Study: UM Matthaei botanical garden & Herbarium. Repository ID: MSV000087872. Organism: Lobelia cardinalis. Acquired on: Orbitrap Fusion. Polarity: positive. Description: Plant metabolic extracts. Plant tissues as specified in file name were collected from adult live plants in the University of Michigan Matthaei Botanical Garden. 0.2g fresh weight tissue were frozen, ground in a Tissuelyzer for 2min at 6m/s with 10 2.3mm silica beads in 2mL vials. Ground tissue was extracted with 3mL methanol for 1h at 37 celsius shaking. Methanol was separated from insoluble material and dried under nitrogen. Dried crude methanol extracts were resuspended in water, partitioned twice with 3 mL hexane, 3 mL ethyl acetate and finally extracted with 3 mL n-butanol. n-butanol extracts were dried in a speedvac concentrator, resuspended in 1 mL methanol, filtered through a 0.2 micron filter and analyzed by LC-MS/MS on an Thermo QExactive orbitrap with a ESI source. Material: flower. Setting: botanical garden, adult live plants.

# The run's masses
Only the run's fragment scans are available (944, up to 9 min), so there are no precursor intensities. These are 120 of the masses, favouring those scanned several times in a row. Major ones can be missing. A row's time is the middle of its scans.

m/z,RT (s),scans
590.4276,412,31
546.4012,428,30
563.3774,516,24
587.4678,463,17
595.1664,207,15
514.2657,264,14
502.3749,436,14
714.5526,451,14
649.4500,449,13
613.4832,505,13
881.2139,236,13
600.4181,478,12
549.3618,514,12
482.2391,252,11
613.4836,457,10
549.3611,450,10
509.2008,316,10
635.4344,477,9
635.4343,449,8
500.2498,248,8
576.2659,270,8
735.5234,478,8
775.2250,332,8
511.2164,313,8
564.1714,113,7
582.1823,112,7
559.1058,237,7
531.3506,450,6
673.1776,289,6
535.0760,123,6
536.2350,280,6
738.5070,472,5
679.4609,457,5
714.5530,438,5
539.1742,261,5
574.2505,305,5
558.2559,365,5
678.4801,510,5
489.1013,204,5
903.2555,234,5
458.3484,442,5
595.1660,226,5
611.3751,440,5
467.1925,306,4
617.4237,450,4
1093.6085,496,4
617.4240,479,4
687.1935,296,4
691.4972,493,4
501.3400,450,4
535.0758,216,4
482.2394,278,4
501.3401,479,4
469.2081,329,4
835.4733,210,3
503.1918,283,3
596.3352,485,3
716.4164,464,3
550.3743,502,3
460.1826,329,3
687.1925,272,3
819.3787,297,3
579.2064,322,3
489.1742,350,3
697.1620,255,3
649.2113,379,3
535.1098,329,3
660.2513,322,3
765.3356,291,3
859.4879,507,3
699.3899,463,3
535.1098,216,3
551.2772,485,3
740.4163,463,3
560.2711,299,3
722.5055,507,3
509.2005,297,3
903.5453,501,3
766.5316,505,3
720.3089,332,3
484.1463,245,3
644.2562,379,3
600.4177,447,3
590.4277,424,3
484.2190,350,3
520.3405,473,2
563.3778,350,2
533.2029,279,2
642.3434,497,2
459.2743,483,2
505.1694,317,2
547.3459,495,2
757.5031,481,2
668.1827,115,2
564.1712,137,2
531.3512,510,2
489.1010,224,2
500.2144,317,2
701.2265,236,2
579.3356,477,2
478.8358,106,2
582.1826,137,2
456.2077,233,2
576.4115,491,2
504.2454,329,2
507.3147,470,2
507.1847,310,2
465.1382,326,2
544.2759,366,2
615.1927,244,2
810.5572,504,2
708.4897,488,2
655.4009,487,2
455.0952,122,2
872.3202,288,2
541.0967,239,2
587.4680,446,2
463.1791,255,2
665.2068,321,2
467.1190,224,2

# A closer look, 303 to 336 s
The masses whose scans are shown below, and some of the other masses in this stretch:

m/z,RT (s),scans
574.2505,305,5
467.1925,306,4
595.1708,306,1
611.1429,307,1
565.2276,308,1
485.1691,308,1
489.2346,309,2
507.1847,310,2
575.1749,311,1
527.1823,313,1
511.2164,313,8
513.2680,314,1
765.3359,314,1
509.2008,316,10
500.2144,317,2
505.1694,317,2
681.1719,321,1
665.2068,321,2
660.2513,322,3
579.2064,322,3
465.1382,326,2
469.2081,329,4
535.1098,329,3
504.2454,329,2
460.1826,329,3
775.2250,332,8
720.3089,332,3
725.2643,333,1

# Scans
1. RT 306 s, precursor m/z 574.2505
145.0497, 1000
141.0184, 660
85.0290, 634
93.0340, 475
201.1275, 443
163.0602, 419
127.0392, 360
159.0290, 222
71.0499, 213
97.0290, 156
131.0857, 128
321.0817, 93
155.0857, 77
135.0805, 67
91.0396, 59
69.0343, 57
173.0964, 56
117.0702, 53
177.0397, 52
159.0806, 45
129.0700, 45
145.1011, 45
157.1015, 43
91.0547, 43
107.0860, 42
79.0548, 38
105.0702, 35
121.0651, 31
Ion C26H40NO13+, likely [M+NH4]+ of C26H36O13; structure open.
Peak assignments: 69.0343: C4H5O+; 71.0499: C4H7O+; 85.0290: C4H5O2+; 91.0396: C3H7O3+; 91.0547: C7H7+; 93.0340: C6H5O+; 97.0290: C5H5O2+; 107.0860: C8H11+; 117.0702: C9H9+; 127.0392: C6H7O3+; 129.0700: C10H9+; 131.0857: C10H11+; 135.0805: C9H11O+; 141.0184: C6H5O4+; 145.0497: C6H9O4+; 145.1011: C11H13+; 155.0857: C12H11+; 157.1015: C12H13+; 159.0290: C6H7O5+; 159.0806: C11H11O+; 163.0602: C6H11O5+; 173.0964: C12H13O+; 177.0397: C6H9O6+; 201.1275: C14H17O+; 321.0817: C12H17O10+

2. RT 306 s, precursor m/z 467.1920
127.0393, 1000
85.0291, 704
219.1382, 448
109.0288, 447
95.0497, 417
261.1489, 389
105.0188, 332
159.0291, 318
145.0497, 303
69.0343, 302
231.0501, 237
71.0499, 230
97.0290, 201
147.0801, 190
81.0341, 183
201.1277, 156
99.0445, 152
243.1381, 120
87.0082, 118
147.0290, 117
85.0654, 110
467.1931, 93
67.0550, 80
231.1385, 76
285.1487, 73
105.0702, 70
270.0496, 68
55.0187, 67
Tentative composition C23H31O10+.
Peak assignments: 55.0187: C3H3O+; 67.0550: C5H7+; 69.0343: C4H5O+; 71.0499: C4H7O+; 81.0341: C5H5O+; 85.0291: C4H5O2+; 85.0654: C5H9O+; 87.0082: C3H3O3+; 95.0497: C6H7O+; 97.0290: C5H5O2+; 99.0445: C5H7O2+; 105.0188: C3H5O4+; 105.0702: C8H9+; 109.0288: C6H5O2+; 127.0393: C6H7O3+; 145.0497: C6H9O4+; 147.0290: C5H7O5+; 147.0801: C10H11O+; 159.0291: C6H7O5+; 201.1277: C14H17O+; 219.1382: C14H19O2+; 231.0501: C9H11O7+; 231.1385: C15H19O2+; 243.1381: C16H19O2+; 261.1489: C16H21O3+; 285.1487: C18H21O3+; 467.1931: precursor

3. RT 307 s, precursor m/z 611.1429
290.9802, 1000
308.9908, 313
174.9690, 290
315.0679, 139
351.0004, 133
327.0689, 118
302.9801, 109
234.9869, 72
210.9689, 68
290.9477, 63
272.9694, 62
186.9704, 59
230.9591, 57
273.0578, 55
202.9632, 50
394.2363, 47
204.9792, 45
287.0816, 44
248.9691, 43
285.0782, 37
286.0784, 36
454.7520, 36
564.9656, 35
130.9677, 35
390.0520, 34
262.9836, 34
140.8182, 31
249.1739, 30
Tentative composition C30H27O14+. A better scan would help confirm this.

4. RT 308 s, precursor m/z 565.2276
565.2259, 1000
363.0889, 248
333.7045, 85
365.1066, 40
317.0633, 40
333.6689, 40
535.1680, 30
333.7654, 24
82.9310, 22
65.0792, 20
The ion is C28H37O12+. A better scan would help confirm this.

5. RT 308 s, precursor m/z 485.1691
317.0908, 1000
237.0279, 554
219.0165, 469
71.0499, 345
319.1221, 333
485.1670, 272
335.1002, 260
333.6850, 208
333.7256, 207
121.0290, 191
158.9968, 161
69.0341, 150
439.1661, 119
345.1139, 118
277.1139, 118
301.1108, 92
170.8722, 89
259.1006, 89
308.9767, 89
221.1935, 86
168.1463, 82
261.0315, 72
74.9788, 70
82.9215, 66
Small ions: 71.0499 C4H7O+, 69.0341 C4H5O+.

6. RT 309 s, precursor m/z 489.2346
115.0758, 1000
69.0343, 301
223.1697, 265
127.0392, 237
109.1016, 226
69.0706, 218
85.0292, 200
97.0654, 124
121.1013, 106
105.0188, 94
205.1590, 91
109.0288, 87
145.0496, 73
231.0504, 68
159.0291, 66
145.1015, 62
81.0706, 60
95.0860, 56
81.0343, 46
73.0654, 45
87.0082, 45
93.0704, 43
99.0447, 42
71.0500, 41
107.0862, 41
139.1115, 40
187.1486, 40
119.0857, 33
Formula candidates: C23H37O11+, score 0.40. Small ions: 145.1015 C11H13+, 127.0392 C6H7O3+, 121.1013 C9H13+, 115.0758 C6H11O2+, 109.1016 C8H13+, 109.0288 C6H5O2+, 105.0188 C3H5O4+, 97.0654 C6H9O+, 95.0860 C7H11+, 85.0292 C4H5O2+, 81.0706 C6H9+, 69.0706 C5H9+, 69.0343 C4H5O+.

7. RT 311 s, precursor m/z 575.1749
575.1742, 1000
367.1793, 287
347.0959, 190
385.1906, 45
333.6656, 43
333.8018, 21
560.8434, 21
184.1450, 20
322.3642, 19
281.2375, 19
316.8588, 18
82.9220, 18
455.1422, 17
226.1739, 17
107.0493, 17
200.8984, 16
The ion is C26H32NaO13+. A better scan would help confirm this.

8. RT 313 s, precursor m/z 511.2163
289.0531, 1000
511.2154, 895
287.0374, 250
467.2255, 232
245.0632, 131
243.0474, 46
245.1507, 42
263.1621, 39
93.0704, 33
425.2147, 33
Formula candidates: C23H36NaO11+, score 0.28. Mass differences fit CO2 to 467.2255.

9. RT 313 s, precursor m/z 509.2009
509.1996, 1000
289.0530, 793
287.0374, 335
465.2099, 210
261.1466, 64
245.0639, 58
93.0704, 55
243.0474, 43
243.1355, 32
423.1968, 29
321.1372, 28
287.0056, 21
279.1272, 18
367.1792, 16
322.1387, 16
Ion C23H34NaO11+, likely [M+Na]+ of C23H34O11; structure open.
Peak assignments: 93.0704: C7H9+; 243.0474: C8H12NaO7+; 243.1355: C14H20NaO2+; 245.0639: C8H14NaO7+; 261.1466: C14H22NaO3+; 287.0374: C9H12NaO9+; 289.0530: C9H14NaO9+; 465.2099: C22H34NaO9+ loss of CO2; 509.1996: precursor

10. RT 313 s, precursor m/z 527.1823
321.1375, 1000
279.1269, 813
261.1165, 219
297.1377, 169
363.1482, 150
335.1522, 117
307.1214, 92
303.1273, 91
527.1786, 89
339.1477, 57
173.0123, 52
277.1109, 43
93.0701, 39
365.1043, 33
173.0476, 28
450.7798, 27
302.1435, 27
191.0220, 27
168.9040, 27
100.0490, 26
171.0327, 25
Tentative composition C28H29O10+. The selected precursor is its M+2 isotope peak.

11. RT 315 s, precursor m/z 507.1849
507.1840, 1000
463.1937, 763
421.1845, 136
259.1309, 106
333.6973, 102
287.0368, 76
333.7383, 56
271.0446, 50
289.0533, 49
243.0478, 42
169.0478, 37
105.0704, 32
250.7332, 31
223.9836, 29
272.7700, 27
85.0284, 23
Ion C23H32NaO11+, likely [M+Na]+ of C23H32O11; structure open.
Peak assignments: 105.0704: C8H9+; 169.0478: C6H10NaO4+; 243.0478: C8H12NaO7+; 259.1309: C14H20NaO3+; 271.0446: C11H11O8+; 287.0368: C9H12NaO9+; 289.0533: C9H14NaO9+; 421.1845: C20H30NaO8+ loss of C3H2O3; 463.1937: C22H32NaO9+ loss of CO2; 507.1840: precursor

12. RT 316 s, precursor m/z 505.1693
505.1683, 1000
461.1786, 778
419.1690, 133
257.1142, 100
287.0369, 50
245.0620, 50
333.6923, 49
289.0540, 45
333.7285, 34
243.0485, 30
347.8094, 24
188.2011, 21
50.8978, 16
Ion C23H30NaO11+, likely [M+Na]+ of C23H30O11; structure open.
Peak assignments: 257.1142: C14H18NaO3+; 287.0369: C9H12NaO9+; 289.0540: C9H14NaO9+; 419.1690: C20H28NaO8+ loss of C3H2O3; 461.1786: C22H30NaO9+ loss of CO2; 505.1683: precursor

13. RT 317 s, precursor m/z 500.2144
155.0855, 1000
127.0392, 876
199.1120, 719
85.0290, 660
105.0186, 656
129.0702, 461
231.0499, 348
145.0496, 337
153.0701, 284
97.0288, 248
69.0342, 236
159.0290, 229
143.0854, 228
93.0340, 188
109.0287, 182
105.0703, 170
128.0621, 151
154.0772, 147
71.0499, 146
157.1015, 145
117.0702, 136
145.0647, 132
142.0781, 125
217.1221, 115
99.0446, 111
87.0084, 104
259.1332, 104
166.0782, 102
Elutes with scan 12, and together they fit one molecule, C23H30O11, as [M+Na]+ there and [M+NH4]+ here. That would make the ion C23H34NO11+.
Peak assignments: 69.0342: C4H5O+; 71.0499: C4H7O+; 85.0290: C4H5O2+; 87.0084: C3H3O3+; 93.0340: C6H5O+; 97.0288: C5H5O2+; 99.0446: C5H7O2+; 105.0186: C3H5O4+; 105.0703: C8H9+; 109.0287: C6H5O2+; 117.0702: C9H9+; 127.0392: C6H7O3+; 128.0621: C10H8+•; 129.0702: C10H9+; 142.0781: C11H10+•; 143.0854: C11H11+; 145.0496: C6H9O4+; 145.0647: C10H9O+; 153.0701: C12H9+; 154.0772: C12H10+•; 155.0855: C12H11+; 157.1015: C12H13+; 159.0290: C6H7O5+; 166.0782: C13H10+•; 199.1120: C14H15O+; 217.1221: C14H17O2+; 231.0499: C9H11O7+; 259.1332: C16H19O3+

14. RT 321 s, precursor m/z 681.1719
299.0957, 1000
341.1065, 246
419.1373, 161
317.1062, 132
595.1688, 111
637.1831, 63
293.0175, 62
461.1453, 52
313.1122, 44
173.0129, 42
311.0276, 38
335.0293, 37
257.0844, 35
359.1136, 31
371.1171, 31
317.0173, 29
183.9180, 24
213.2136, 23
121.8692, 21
Formula candidates: C36H29N2O12+, score 0.11.

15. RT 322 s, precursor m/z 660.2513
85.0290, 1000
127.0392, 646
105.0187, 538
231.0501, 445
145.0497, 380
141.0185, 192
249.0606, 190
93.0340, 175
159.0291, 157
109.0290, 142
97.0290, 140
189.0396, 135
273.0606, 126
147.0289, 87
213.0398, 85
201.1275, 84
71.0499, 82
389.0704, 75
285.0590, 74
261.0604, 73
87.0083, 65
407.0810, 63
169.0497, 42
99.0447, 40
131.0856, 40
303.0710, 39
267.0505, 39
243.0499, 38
Ion C29H42NO16+, likely [M+NH4]+ of C29H38O16; structure open.
Peak assignments: 71.0499: C4H7O+; 85.0290: C4H5O2+; 87.0083: C3H3O3+; 93.0340: C6H5O+; 97.0290: C5H5O2+; 99.0447: C5H7O2+; 105.0187: C3H5O4+; 109.0290: C6H5O2+; 127.0392: C6H7O3+; 141.0185: C6H5O4+; 145.0497: C6H9O4+; 147.0289: C5H7O5+; 159.0291: C6H7O5+; 169.0497: C8H9O4+; 189.0396: C7H9O6+; 201.1275: C14H17O+; 213.0398: C9H9O6+; 231.0501: C9H11O7+; 249.0606: C9H13O8+; 261.0604: C10H13O8+; 273.0606: C11H13O8+; 389.0704: C15H17O12+; 407.0810: C15H19O13+

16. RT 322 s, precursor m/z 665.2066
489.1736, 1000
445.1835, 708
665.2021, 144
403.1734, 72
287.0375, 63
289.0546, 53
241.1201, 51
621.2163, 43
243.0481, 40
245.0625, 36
Comes out with scan 15, and the two masses fit one molecule, C29H38O16, as [M+NH4]+ there and [M+Na]+ here. So this ion is probably C29H38NaO16+.
Peak assignments: 241.1201: C14H18NaO2+; 287.0375: C9H12NaO9+; 403.1734: C20H28NaO7+; 445.1835: C22H30NaO8+; 489.1736: C23H30NaO10+; 621.2163: C28H38NaO14+ loss of CO2; 665.2021: precursor

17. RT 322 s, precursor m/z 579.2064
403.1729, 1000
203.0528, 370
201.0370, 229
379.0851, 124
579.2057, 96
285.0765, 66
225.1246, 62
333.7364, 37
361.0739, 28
Ion C26H36NaO13+, likely [M+Na]+ of C26H36O13; structure open.
Peak assignments: 201.0370: C6H10NaO6+; 203.0528: C6H12NaO6+; 225.1246: C14H18NaO+; 285.0765: C16H13O5+; 379.0851: C12H20NaO12+; 403.1729: C20H28NaO7+; 579.2057: precursor

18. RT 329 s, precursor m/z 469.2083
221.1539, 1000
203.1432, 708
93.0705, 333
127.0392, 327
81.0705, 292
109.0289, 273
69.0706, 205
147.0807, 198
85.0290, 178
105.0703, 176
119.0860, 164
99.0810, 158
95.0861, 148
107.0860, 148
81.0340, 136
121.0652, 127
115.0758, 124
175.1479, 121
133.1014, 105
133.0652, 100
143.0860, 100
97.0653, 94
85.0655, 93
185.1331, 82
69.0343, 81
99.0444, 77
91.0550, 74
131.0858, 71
Tentative composition C23H33O10+.
Peak assignments: 69.0343: C4H5O+; 69.0706: C5H9+; 81.0340: C5H5O+; 81.0705: C6H9+; 85.0290: C4H5O2+; 85.0655: C5H9O+; 91.0550: C7H7+; 93.0705: C7H9+; 95.0861: C7H11+; 97.0653: C6H9O+; 99.0444: C5H7O2+; 99.0810: C6H11O+; 105.0703: C8H9+; 107.0860: C8H11+; 109.0289: C6H5O2+; 115.0758: C6H11O2+; 119.0860: C9H11+; 121.0652: C8H9O+; 127.0392: C6H7O3+; 131.0858: C10H11+; 133.0652: C9H9O+; 133.1014: C10H13+; 143.0860: C11H11+; 147.0807: C10H11O+; 175.1479: C13H19+; 185.1331: C14H17+; 203.1432: C14H19O+; 221.1539: C14H21O2+

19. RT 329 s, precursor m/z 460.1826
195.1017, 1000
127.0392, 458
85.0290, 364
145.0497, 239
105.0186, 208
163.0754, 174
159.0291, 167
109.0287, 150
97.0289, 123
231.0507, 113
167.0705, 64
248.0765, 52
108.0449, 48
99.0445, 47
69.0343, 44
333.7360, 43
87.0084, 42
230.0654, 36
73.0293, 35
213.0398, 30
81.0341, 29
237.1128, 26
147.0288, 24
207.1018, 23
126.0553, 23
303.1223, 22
Ion C20H30NO11+, likely [M+NH4]+ of C20H26O11; structure open.
Structure candidates for C20H26O11 [M+NH4]+, most likely first: C=CCc1cc(OC)c(OC2OC(COC(=O)CC(=O)O)C(O)C(O)C2O)c(OC)c1 (in silico): 0.11; other: 0.89
Peak assignments: 69.0343: C4H5O+; 85.0290: C4H5O2+; 87.0084: C3H3O3+; 97.0289: C5H5O2+; 99.0445: C5H7O2+; 105.0186: C3H5O4+; 109.0287: C6H5O2+; 127.0392: C6H7O3+; 145.0497: C6H9O4+; 159.0291: C6H7O5+; 163.0754: C10H11O2+; 167.0705: C9H11O3+; 195.1017: C11H15O3+; 231.0507: C9H11O7+; 248.0765: C9H14NO7+

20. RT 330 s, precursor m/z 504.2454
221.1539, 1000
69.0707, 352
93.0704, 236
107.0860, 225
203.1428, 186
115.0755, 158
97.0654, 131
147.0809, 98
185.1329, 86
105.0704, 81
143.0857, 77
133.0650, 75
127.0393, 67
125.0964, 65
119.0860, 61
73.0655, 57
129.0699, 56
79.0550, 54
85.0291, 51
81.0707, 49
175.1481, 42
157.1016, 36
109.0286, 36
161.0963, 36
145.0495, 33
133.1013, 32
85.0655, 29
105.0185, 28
Ion C23H38NO11+, likely [M+NH4]+ of C23H34O11; structure open.
Peak assignments: 69.0707: C5H9+; 73.0655: C4H9O+; 79.0550: C6H7+; 81.0707: C6H9+; 85.0291: C4H5O2+; 93.0704: C7H9+; 97.0654: C6H9O+; 105.0704: C8H9+; 107.0860: C8H11+; 115.0755: C6H11O2+; 119.0860: C9H11+; 125.0964: C8H13O+; 127.0393: C6H7O3+; 129.0699: C10H9+; 133.0650: C9H9O+; 143.0857: C11H11+; 147.0809: C10H11O+; 175.1481: C13H19+; 185.1329: C14H17+; 203.1428: C14H19O+; 221.1539: C14H21O2+

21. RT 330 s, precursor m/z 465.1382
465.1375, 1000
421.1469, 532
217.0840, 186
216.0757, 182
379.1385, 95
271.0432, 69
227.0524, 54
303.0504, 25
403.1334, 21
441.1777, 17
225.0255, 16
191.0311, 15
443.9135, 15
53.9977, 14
Comes out with scan 19, and together they fit one molecule, C20H26O11, as [M+NH4]+ there and [M+Na]+ here. The ion is then C20H26NaO11+.
Structure candidates for C20H26O11 [M+Na]+, most likely first: CC=Cc1cc(OC)c(OC2OC(COC(=O)CC(=O)O)C(O)C(O)C2O)c(OC)c1 (in silico): 0.18; other: 0.82
Peak assignments: 216.0757: C11H13NaO3+•; 217.0840: C11H14NaO3+; 227.0524: C8H12NaO6+; 271.0432: C9H12NaO8+; 421.1469: C19H26NaO9+ loss of CO2; 465.1375: precursor

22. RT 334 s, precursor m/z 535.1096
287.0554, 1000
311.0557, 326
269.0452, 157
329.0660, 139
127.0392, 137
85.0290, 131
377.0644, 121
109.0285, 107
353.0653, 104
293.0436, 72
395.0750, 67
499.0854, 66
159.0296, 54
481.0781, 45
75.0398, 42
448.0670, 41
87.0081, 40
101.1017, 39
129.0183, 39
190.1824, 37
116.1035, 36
Ion C24H23O14+, likely [M+H]+ of C24H22O14; structure open.
Peak assignments: 85.0290: C4H5O2+; 109.0285: C6H5O2+; 127.0392: C6H7O3+; 159.0296: C6H7O5+; 269.0452: C15H9O5+; 287.0554: C15H11O6+; 293.0436: C17H9O5+; 311.0557: C17H11O6+; 329.0660: C17H13O7+; 353.0653: C19H13O7+; 377.0644: C21H13O7+; 395.0750: C21H15O8+; 481.0781: C24H17O11+ loss of 3 H2O; 499.0854: C24H19O12+ loss of 2 H2O

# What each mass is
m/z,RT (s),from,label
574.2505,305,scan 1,probably C26H36O13 [M+NH4]+
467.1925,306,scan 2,tentatively C23H31O10+
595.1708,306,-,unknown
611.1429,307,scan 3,tentatively C30H27O14+
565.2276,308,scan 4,probably C28H37O12+
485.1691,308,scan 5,unknown
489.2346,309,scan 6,unknown
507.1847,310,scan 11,probably C23H32O11 [M+Na]+
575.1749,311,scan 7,probably C26H32NaO13+
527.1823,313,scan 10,perhaps an isotope peak of C28H29O10+
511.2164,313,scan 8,unknown
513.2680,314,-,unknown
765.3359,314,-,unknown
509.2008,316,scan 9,probably C23H34O11 [M+Na]+
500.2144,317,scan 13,probably C23H30O11 [M+NH4]+
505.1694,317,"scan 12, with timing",probably [M+Na]+ of the molecule that gives 500.2144 (C23H30O11)
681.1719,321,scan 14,unknown
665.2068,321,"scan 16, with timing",probably [M+Na]+ of the molecule that gives 660.2513 (C29H38O16)
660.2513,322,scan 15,probably C29H38O16 [M+NH4]+
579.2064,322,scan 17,probably C26H36O13 [M+Na]+
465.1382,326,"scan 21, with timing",probably [M+Na]+ of the molecule that gives 460.1826 (C20H26O11)
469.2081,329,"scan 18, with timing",probably [M+H-H2O]+ of the molecule that gives 504.2454 (C23H34O11)
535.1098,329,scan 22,probably C24H22O14 [M+H]+
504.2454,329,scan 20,probably C23H34O11 [M+NH4]+
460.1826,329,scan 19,probably C20H26O11 [M+NH4]+
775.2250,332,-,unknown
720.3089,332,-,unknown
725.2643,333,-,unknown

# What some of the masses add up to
- At 317 s, 2 masses probably come from one molecule, C23H30O11: 500.2144 [M+NH4]+ and 505.1694 [M+Na]+.
- At 322 s, 2 masses probably come from one molecule, C29H38O16: 660.2513 [M+NH4]+ and 665.2068 [M+Na]+.
- At 329 s, 2 masses probably come from one molecule, C23H34O11: 504.2454 [M+NH4]+ and 469.2081 [M+H-H2O]+.
- At 329 s, 2 masses probably come from one molecule, C20H26O11: 460.1826 [M+NH4]+ and 465.1382 [M+Na]+.